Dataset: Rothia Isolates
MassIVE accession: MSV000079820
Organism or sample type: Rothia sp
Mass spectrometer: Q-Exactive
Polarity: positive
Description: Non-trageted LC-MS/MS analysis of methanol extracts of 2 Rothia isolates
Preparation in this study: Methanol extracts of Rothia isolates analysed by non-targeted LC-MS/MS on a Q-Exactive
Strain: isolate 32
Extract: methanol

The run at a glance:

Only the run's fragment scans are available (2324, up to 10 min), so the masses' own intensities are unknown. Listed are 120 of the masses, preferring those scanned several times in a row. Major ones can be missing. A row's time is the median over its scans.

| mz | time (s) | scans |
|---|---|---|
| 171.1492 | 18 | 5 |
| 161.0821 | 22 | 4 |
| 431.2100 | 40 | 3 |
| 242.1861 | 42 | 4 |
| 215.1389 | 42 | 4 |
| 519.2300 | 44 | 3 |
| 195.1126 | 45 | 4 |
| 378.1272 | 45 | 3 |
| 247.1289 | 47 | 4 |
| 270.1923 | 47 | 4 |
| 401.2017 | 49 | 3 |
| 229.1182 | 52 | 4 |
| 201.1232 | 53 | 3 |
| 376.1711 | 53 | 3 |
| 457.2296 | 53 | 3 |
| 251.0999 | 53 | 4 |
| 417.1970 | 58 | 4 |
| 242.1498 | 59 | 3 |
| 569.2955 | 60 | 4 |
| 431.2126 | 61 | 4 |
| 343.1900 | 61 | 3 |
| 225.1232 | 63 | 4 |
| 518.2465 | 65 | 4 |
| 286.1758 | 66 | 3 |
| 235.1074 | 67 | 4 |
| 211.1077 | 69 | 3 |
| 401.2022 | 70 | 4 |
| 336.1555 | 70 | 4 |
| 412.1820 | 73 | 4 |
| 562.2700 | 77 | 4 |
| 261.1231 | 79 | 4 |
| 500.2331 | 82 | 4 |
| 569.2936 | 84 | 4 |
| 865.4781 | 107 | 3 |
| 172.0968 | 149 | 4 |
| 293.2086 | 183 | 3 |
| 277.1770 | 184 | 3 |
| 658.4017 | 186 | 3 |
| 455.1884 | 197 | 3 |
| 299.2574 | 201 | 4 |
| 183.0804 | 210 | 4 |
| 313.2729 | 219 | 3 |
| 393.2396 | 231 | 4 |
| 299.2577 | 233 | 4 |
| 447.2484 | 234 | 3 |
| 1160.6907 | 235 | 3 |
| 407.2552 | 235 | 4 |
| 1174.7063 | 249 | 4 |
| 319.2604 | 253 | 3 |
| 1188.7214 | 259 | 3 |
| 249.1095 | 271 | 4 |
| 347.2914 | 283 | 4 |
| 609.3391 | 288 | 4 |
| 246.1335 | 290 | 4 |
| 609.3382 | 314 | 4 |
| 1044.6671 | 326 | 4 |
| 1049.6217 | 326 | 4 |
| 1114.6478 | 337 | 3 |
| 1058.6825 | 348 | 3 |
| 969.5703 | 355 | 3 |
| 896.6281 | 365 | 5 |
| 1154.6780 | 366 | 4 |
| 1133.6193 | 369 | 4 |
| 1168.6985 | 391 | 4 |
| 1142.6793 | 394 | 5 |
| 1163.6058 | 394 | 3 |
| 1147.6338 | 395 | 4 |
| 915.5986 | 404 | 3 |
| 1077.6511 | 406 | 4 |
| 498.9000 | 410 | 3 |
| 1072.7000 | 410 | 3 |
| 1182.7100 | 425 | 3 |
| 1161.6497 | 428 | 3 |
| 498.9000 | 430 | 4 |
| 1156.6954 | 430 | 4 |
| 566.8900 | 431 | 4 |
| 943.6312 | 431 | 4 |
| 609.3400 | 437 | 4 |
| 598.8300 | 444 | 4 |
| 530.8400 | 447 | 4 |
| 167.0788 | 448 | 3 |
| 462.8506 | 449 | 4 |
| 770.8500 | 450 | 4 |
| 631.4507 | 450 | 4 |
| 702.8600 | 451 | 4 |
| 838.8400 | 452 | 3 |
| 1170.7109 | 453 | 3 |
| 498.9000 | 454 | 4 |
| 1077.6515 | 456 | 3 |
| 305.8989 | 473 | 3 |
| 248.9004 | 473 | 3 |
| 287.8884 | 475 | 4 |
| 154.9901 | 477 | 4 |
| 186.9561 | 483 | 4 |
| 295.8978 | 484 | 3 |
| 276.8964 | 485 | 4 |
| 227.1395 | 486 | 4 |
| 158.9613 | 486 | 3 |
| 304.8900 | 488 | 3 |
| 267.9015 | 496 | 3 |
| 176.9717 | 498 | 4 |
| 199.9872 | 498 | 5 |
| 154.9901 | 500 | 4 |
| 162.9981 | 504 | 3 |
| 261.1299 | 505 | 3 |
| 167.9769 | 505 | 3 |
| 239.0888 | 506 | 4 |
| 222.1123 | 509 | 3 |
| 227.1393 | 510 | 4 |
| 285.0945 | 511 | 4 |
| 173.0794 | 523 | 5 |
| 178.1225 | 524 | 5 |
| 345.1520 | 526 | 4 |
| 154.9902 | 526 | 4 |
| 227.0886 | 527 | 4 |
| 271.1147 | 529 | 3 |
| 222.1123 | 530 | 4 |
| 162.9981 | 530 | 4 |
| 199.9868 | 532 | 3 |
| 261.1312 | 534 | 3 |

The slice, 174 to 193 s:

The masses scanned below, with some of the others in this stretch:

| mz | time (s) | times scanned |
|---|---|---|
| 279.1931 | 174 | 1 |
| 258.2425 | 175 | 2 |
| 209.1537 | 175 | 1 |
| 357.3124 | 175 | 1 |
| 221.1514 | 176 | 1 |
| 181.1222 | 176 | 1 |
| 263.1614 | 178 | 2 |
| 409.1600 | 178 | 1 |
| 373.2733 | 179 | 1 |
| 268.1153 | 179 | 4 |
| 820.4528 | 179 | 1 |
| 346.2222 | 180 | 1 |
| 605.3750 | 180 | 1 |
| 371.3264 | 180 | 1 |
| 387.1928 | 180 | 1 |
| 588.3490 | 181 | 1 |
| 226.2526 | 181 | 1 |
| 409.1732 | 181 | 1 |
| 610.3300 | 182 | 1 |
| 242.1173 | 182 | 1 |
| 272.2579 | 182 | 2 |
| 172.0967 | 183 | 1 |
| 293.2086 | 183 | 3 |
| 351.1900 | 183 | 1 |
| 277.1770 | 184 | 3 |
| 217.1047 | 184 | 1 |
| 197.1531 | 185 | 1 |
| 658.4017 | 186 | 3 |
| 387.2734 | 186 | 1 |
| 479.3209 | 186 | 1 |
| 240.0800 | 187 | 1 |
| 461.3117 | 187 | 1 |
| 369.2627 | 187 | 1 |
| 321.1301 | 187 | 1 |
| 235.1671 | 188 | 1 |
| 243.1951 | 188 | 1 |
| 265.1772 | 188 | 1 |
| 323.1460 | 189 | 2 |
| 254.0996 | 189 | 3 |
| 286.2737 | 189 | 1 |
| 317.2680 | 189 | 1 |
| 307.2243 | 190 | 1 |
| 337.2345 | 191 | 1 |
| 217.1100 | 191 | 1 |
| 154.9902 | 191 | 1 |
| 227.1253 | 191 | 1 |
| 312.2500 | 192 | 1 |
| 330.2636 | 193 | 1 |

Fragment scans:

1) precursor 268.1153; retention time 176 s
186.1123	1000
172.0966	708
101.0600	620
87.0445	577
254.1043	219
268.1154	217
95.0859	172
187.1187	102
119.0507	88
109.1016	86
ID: By mass alone: 172.0966 C8H14NO3+, 109.1016 C8H13+, 101.0600 C5H9O2+, 95.0859 C7H11+, 87.0445 C4H7O2+.

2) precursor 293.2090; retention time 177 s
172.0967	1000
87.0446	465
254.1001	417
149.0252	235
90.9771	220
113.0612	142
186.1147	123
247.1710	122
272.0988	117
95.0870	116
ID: By mass alone: 87.0446 C4H7O2+.

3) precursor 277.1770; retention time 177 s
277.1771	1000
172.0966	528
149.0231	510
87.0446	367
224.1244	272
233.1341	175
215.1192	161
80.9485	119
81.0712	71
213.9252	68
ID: By mass alone: 172.0966 C8H14NO3+, 87.0446 C4H7O2+.

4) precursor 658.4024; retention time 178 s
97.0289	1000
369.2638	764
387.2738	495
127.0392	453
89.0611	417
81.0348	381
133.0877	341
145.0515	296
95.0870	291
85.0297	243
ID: Ion formula probably C30H60NO14+. This scan alone may not settle the call.

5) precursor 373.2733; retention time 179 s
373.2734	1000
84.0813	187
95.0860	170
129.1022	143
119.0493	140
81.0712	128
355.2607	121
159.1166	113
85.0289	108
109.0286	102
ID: By mass alone: 159.1166 C12H15+, 129.1022 C6H13N2O+, 95.0860 C7H11+, 85.0289 C4H5O2+, 84.0813 C5H10N+. Often a marker: 84.0813 (lysine or pipecolate immonium); isomers are possible.

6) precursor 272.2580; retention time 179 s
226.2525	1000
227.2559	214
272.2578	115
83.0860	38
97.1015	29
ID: Tentatively 2-aminohexadecanoic acid, CCCCCCCCCCCCCCC(N)C(=O)O or a related isomer (C16H33NO2, [M+H]+). Confidence 0.53. Likely class: Carboxylic acids and derivatives.

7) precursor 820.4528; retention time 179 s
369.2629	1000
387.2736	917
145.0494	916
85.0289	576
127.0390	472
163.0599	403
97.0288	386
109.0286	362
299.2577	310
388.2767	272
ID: By mass alone: 145.0494 C6H9O4+, 127.0390 C6H7O3+, 109.0286 C6H5O2+, 97.0288 C5H5O2+, 85.0289 C4H5O2+.

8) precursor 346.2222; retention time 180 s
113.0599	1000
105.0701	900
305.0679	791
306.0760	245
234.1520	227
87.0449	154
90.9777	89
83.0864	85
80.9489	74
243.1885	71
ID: By mass alone: 113.0599 C6H9O2+, 105.0701 C8H9+.

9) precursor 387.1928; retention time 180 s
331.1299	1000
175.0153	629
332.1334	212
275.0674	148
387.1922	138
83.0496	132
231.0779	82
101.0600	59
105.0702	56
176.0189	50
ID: Ranked ion formulas (unconfirmed): C19H32O6P+ 0.33. Neutral losses: C4H8 to 331.1299. By mass alone: 105.0702 C8H9+, 101.0600 C5H9O2+, 83.0496 C5H7O+.

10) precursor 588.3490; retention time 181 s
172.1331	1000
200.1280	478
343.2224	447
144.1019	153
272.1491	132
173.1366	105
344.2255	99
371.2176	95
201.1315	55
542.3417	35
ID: Assigned product ions: 343.2224 C17H31N2O5+, 200.1280 C10H18NO3+, 172.1331 C9H18NO2+, 144.1019 C7H14NO2+. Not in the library, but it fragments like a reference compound (CC(O)C(=O)NC(C(=O)OC(C(=O)NC(C(=O)OC(C)C(=O)NC(C(=O)O)C(C)C)C(C)C)C(C)C)C(C)C) offset by +28.0313 = +C2H4. Ion C28H50N3O10+, neutral C28H49N3O10. The scaffold is a hypothesis.

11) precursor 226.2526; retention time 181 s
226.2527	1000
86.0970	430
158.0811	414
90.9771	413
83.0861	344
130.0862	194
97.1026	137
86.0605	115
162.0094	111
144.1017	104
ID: By mass alone: 86.0970 C5H12N+, 83.0861 C6H11+. Often a marker: 86.0970 (leucine or isoleucine immonium); isomers are possible.

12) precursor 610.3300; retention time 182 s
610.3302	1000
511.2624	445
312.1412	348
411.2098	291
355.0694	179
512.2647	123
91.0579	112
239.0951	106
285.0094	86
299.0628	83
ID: Composition C28H49N3NaO10+; not identified further. This ion alone may not settle the call. Confidence 0.93.

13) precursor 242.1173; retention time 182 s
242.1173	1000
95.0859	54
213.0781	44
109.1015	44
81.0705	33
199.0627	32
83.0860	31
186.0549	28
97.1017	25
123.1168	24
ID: Assigned product ions: 186.0549 C11H8NO2+, 95.0859 C7H11+, 83.0860 C6H11+, 81.0705 C6H9+. Composition C15H16NO2+; not identified further.

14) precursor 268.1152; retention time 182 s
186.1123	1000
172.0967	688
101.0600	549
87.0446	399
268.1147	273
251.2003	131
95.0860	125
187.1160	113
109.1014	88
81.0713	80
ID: Ranked ion formulas (unconfirmed): C11H17F3NO3+ 0.15. By mass alone: 172.0967 C8H14NO3+, 109.1014 C8H13+, 101.0600 C5H9O2+, 95.0860 C7H11+, 87.0446 C4H7O2+.

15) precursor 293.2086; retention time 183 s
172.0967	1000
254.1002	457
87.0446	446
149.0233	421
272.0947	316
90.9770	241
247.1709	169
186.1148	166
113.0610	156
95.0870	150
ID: By mass alone: 87.0446 C4H7O2+.

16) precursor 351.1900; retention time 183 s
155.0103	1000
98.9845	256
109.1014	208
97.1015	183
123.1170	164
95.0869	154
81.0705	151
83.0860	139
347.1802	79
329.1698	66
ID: By mass alone: 123.1170 C9H15+, 109.1014 C8H13+, 97.1015 C7H13+, 83.0860 C6H11+, 81.0705 C6H9+.

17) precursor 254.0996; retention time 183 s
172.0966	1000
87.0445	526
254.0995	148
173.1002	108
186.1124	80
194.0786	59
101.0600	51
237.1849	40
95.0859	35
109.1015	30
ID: Fragment formulas: 194.0786 C8H13NNaO3+, 186.1124 C9H16NO3+, 172.0966 C8H14NO3+, 87.0445 C4H7O2+. Tentatively 2-[acetyl(2-acetyloxyethyl)amino]ethyl acetate, CC(=O)OCCN(CCOC(C)=O)C(C)=O (C10H17NO5, [M+Na]+). Confidence 0.64. Likely class: Carboxylic acids and derivatives.
Possible structures for C10H17NO5 [M+Na]+ (probability):
- 0.64 2-[acetyl(2-acetyloxyethyl)amino]ethyl acetate, CC(=O)OCCN(CCOC(C)=O)C(C)=O
- 0.36 not listed

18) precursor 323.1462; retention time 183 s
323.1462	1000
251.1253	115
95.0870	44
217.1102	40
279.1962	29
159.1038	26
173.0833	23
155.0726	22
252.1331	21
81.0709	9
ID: Ion formula probably C15H24NaO6+. This scan alone may not settle the call.

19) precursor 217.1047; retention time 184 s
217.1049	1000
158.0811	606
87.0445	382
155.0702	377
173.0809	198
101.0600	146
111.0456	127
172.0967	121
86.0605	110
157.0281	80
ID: By mass alone: 173.0809 C8H13O4+, 172.0967 C8H14NO3+, 158.0811 C7H12NO3+, 86.0605 C4H8NO+.

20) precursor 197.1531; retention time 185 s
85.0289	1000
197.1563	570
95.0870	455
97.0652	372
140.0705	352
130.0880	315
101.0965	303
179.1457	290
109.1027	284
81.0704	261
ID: By mass alone: 101.0965 C6H13O+, 97.0652 C6H9O+, 85.0289 C4H5O2+, 81.0704 C6H9+.

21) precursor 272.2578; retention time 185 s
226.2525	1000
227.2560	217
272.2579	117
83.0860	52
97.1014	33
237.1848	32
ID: Assigned product ions: 226.2525 C15H32N+, 83.0860 C6H11+. Tentatively 2-aminohexadecanoic acid, CCCCCCCCCCCCCCC(N)C(=O)O or a related isomer (C16H33NO2, [M+H]+). Confidence 0.53. Likely class: Carboxylic acids and derivatives.

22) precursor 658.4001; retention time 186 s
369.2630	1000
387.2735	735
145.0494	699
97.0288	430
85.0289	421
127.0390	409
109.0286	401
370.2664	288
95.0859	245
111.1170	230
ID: Fragments: 387.2735 C21H39O6+, 145.0494 C6H9O4+, 97.0288 C5H5O2+, 85.0289 C4H5O2+. C30H60NO14+; most likely C30H56O14 as [M+NH4]+. No structure assigned. Confidence 0.95.

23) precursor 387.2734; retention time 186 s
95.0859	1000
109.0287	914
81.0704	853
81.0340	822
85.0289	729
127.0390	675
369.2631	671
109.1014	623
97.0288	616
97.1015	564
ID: Peaks explained: 109.0287 C6H5O2+, 95.0859 C7H11+, 81.0704 C6H9+. Composition C21H39O6+; not identified further. Confidence 0.97.

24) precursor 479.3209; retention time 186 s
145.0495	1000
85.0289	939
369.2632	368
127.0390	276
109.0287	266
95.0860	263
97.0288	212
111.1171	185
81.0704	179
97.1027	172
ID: Assigned ions: 369.2632 C21H37O5+, 145.0495 C6H9O4+, 127.0390 C6H7O3+, 109.0287 C6H5O2+, 95.0860 C7H11+, 85.0289 C4H5O2+. C24H47O9+; most likely C24H46O9 as [M+H]+. No structure assigned. Confidence 0.78.

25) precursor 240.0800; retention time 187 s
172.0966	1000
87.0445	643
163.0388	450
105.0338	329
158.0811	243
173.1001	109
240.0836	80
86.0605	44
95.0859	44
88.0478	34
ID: By mass alone: 87.0445 C4H7O2+.

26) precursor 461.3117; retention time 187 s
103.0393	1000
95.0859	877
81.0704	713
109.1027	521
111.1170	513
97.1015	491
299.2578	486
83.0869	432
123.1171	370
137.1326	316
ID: Comes out with scan 24, and together they fit one molecule, C24H46O9, as [M+H]+ there and [M+H-H2O]+ here. So this ion is probably C24H45O8+.

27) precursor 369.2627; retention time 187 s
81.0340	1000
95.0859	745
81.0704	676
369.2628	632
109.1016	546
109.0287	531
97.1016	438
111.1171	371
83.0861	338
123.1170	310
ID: By mass alone: 109.1016 C8H13+, 109.0287 C6H5O2+, 95.0859 C7H11+, 81.0704 C6H9+, 81.0340 C5H5O+.

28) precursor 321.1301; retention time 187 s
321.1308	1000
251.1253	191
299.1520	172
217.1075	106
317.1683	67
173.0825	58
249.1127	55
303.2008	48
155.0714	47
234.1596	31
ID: Fragment formulas: 251.1253 C12H20NaO4+, 249.1127 C14H17O4+, 217.1075 C10H17O5+. Ion formula probably C15H22NaO6+.

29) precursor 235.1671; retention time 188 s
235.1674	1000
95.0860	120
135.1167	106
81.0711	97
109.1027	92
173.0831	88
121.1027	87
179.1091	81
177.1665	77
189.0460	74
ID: By mass alone: 135.1167 C10H15+, 95.0860 C7H11+.

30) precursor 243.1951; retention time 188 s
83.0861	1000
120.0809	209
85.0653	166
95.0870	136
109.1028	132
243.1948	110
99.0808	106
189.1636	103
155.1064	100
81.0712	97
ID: Ranked ion formulas (unconfirmed): C14H27O3+ 0.94. Top candidate: [M+H]+ of C14H26O3. If C14H27O3+: peaks explained: 189.1636 C14H21+, 155.1064 C9H15O2+, 99.0808 C6H11O+, 85.0653 C5H9O+, 83.0861 C6H11+. Neutral losses: 3 H2O to 189.1636.

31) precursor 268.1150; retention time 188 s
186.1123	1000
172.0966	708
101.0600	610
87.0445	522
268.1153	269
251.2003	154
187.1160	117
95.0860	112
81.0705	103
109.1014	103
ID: Ranked ion formulas (unconfirmed): C11H17F3NO3+ 0.15. By mass alone: 172.0966 C8H14NO3+, 109.1014 C8H13+, 101.0600 C5H9O2+, 95.0860 C7H11+, 87.0445 C4H7O2+.

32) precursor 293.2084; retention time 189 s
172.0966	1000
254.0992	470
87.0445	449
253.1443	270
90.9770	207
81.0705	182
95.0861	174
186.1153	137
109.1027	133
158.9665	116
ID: By mass alone: 95.0861 C7H11+, 87.0445 C4H7O2+.

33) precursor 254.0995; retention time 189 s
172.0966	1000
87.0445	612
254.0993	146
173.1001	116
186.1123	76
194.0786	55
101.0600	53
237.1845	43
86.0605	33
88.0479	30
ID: Fragment formulas: 186.1123 C9H16NO3+, 172.0966 C8H14NO3+, 87.0445 C4H7O2+. Tentatively 2-[acetyl(2-acetyloxyethyl)amino]ethyl acetate, CC(=O)OCCN(CCOC(C)=O)C(C)=O (C10H17NO5, [M+Na]+). Confidence 0.64. Likely class: Carboxylic acids and derivatives.
Possible structures for C10H17NO5 [M+Na]+ (probability):
- 0.64 2-[acetyl(2-acetyloxyethyl)amino]ethyl acetate, CC(=O)OCCN(CCOC(C)=O)C(C)=O
- 0.36 not listed

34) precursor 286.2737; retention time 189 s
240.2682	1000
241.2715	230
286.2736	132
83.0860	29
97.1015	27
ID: C17H36NO2+; most likely C17H35NO2 as [M+H]+. No structure assigned. Confidence 0.74. Likely class: Carboxylic acids and derivatives.
Possible structures for C17H35NO2 [M+H]+ (probability):
- 0.27 2-(pentylamino)dodecanoic acid, CCCCCCCCCCC(NCCCCC)C(=O)O
- 0.10 2-(propylamino)tetradecanoic acid, CCCCCCCCCCCCC(NCCC)C(=O)O
- 0.09 2-aminoheptadecanoic acid, CCCCCCCCCCCCCCCC(N)C(=O)O
- 0.08 2-(ethylamino)pentadecanoic acid, CCCCCCCCCCCCCC(NCC)C(=O)O
- 0.07 2-(dodecylamino)pentanoic acid, CCCCCCCCCCCCNC(CCC)C(=O)O
- 0.39 not listed

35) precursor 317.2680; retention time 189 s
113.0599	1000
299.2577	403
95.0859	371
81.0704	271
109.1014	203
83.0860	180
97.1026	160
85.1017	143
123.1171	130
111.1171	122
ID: Assigned product ions: 299.2577 C18H35O3+, 113.0599 C6H9O2+, 95.0859 C7H11+. Composition C18H37O4+; not identified further. Confidence 1.00.

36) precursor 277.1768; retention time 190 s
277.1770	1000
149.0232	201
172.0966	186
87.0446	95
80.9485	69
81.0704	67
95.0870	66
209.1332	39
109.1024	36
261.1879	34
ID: By mass alone: 172.0966 C8H14NO3+, 87.0446 C4H7O2+, 81.0704 C6H9+.

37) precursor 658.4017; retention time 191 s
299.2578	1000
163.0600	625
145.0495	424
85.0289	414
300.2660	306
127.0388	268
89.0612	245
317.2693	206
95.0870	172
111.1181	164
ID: Fragments: 299.2578 C18H35O3+, 163.0600 C6H11O5+, 145.0495 C6H9O4+, 85.0289 C4H5O2+. Ion formula probably C30H60NO14+.

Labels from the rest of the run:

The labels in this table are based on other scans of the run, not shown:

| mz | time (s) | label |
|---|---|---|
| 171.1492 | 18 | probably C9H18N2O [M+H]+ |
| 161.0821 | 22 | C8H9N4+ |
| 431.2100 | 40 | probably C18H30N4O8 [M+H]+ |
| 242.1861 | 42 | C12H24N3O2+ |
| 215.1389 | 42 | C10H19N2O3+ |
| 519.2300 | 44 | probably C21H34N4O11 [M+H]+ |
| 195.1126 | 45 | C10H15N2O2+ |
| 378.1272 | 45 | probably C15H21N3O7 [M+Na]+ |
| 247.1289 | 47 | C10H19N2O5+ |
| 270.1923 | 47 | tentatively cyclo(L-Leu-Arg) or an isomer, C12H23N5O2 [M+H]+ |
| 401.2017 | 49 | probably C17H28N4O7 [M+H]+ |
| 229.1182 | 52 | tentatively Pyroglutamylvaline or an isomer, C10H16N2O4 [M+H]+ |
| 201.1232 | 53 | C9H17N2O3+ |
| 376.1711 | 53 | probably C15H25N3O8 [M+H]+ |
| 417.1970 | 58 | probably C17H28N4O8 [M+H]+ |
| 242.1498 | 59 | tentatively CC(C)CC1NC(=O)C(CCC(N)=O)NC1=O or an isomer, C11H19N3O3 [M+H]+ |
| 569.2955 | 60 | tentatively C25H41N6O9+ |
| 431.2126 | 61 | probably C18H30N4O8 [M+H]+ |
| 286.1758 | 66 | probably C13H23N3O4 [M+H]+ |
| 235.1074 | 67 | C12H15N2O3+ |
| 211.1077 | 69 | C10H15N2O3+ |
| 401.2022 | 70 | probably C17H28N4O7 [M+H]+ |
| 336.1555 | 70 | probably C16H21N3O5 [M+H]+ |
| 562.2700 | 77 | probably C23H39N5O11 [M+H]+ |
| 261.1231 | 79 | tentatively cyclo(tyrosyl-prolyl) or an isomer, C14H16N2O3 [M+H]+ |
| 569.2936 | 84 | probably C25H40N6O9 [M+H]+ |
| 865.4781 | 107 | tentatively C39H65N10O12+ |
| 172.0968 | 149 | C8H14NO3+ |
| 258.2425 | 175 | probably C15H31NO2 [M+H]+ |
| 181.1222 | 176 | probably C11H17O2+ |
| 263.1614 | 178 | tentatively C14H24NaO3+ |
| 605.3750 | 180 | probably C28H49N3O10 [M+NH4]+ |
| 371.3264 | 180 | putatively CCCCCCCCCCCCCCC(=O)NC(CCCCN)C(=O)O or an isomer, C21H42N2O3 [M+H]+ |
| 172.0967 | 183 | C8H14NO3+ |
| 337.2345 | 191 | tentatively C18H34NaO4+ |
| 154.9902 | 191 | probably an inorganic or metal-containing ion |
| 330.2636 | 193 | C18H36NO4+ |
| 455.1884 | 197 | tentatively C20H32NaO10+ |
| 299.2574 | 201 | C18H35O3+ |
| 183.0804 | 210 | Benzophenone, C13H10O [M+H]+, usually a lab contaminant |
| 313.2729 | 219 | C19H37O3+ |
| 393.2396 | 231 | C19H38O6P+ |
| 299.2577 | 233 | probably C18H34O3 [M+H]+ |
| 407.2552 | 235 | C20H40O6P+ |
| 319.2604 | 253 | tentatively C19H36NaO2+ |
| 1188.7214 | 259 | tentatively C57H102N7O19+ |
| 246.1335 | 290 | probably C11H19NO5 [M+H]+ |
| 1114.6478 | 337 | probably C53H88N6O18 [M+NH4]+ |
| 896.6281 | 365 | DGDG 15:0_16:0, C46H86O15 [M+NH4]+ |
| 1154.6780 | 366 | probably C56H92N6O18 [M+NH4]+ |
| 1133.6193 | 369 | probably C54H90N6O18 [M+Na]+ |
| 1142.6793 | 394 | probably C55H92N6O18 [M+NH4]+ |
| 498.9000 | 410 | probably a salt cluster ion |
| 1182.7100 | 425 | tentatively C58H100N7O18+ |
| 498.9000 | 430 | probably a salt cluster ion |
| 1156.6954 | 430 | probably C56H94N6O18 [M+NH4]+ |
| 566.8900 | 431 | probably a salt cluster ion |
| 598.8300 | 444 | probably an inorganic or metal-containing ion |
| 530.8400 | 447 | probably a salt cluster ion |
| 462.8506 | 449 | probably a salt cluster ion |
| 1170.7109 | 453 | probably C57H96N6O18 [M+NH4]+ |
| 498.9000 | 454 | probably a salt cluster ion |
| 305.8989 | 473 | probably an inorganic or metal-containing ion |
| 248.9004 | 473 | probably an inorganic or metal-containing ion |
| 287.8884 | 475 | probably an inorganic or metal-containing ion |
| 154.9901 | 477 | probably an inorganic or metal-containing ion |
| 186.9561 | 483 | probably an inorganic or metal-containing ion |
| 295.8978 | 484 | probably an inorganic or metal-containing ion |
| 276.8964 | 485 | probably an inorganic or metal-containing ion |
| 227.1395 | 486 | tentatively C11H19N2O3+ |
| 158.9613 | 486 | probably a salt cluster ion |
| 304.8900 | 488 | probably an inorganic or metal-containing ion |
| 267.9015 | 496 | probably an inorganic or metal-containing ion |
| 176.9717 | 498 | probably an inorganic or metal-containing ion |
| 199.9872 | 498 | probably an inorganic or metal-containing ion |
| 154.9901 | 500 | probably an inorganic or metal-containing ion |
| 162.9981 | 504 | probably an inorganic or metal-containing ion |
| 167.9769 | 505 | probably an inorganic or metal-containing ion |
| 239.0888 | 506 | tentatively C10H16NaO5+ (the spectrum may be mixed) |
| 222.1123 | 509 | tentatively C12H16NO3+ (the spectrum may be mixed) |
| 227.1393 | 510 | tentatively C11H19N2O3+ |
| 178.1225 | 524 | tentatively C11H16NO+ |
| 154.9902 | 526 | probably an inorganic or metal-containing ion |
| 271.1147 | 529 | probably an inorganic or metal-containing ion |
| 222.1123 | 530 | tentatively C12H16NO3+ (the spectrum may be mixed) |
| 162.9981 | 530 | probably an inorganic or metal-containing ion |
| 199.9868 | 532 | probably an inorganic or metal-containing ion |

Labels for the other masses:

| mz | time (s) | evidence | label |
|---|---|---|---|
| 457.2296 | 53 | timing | probably [2M+H]+ of the molecule that gives 229.1182 (tentatively Pyroglutamylvaline or an isomer) |
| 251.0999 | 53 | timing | probably [M+Na]+ of the molecule that gives 229.1182 (tentatively Pyroglutamylvaline or an isomer) |
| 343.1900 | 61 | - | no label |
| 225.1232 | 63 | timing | probably [M+H-NH3]+ of the molecule that gives 242.1498 (tentatively CC(C)CC1NC(=O)C(CCC(N)=O)NC1=O or an isomer) |
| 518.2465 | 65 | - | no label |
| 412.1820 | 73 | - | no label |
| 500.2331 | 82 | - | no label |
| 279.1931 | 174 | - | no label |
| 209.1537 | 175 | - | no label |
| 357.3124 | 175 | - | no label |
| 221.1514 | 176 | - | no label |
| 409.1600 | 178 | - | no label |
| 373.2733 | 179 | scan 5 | no label |
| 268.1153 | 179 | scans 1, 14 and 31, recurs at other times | no label (perhaps background, or a peak's tail) |
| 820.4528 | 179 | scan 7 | no label |
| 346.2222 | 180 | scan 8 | no label |
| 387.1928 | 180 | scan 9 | no label |
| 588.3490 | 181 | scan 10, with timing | probably [M+H]+ of the molecule that gives 605.3750 (C28H49N3O10) |
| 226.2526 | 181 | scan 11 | no label |
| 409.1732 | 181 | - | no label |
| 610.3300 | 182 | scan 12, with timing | probably [M+Na]+ of the molecule that gives 605.3750 (C28H49N3O10) |
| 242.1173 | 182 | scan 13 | probably C15H16NO2+ |
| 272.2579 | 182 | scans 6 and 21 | tentatively 2-aminohexadecanoic acid or an isomer, C16H33NO2 [M+H]+ |
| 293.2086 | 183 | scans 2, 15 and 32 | no label |
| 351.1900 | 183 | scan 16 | no label |
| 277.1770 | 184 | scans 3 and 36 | no label |
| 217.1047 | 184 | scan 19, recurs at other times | no label (perhaps background, or a peak's tail) |
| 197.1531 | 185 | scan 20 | no label |
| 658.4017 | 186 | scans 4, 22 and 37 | probably C30H56O14 [M+NH4]+ |
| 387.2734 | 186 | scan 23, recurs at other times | C21H39O6+ (perhaps background, or a peak's tail) |
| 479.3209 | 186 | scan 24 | probably C24H46O9 [M+H]+ |
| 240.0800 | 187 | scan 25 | no label |
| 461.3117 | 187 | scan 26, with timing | probably [M+H-H2O]+ of the molecule that gives 479.3209 (C24H46O9) |
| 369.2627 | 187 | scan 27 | no label |
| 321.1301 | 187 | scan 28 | tentatively C15H22NaO6+ |
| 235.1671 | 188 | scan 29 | no label |
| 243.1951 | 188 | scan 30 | no label |
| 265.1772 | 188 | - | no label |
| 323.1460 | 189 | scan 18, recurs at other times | tentatively C15H24NaO6+ (perhaps background, or a peak's tail) |
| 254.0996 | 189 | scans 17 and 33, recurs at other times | tentatively 2-[acetyl(2-acetyloxyethyl)amino]ethyl acetate, C10H17NO5 [M+Na]+, usually a lab contaminant (perhaps background, or a peak's tail) |
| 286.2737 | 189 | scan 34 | probably C17H35NO2 [M+H]+ |
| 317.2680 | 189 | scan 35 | C18H37O4+ |
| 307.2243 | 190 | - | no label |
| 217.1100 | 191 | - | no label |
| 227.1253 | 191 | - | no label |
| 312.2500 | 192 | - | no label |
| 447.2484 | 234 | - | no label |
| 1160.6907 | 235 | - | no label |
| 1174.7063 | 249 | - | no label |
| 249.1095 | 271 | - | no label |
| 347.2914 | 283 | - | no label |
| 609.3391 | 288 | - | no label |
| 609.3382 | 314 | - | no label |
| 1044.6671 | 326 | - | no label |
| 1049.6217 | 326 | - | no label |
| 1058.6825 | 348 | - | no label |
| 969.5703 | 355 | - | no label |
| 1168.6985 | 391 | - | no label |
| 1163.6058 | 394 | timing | probably [M+K]+ of the molecule that gives 1142.6793 (C55H92N6O18) |
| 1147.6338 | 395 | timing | probably [M+Na]+ of the molecule that gives 1142.6793 (C55H92N6O18) |
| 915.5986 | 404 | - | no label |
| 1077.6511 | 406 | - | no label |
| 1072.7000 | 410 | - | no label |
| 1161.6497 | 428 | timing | probably [M+Na]+ of the molecule that gives 1156.6954 (C56H94N6O18) |
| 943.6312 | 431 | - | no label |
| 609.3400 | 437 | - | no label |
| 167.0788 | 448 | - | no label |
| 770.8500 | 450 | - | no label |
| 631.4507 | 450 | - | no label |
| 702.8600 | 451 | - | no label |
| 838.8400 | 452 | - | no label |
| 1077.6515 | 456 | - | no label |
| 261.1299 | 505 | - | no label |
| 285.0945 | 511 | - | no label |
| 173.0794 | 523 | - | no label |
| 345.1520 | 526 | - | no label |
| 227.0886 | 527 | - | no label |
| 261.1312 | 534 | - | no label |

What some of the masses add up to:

- At 52 s, 3 masses probably come from one molecule, tentatively Pyroglutamylvaline or an isomer (C10H16N2O4): 229.1182 [M+H]+, 251.0999 [M+Na]+ and 457.2296 [2M+H]+.
- At 59 s, 2 masses probably come from one molecule, tentatively CC(C)CC1NC(=O)C(CCC(N)=O)NC1=O or an isomer (C11H19N3O3): 242.1498 [M+H]+ and 225.1232 [M+H-NH3]+.
- At 180 s, 3 masses probably come from one molecule, C28H49N3O10: 605.3750 [M+NH4]+, 588.3490 [M+H]+ and 610.3300 [M+Na]+.
- At 186 s, 2 masses probably come from one molecule, C24H46O9: 479.3209 [M+H]+ and 461.3117 [M+H-H2O]+.
- At 394 s, 3 masses probably come from one molecule, C55H92N6O18: 1142.6793 [M+NH4]+, 1147.6338 [M+Na]+ and 1163.6058 [M+K]+.
- At 430 s, 2 masses probably come from one molecule, C56H94N6O18: 1156.6954 [M+NH4]+ and 1161.6497 [M+Na]+.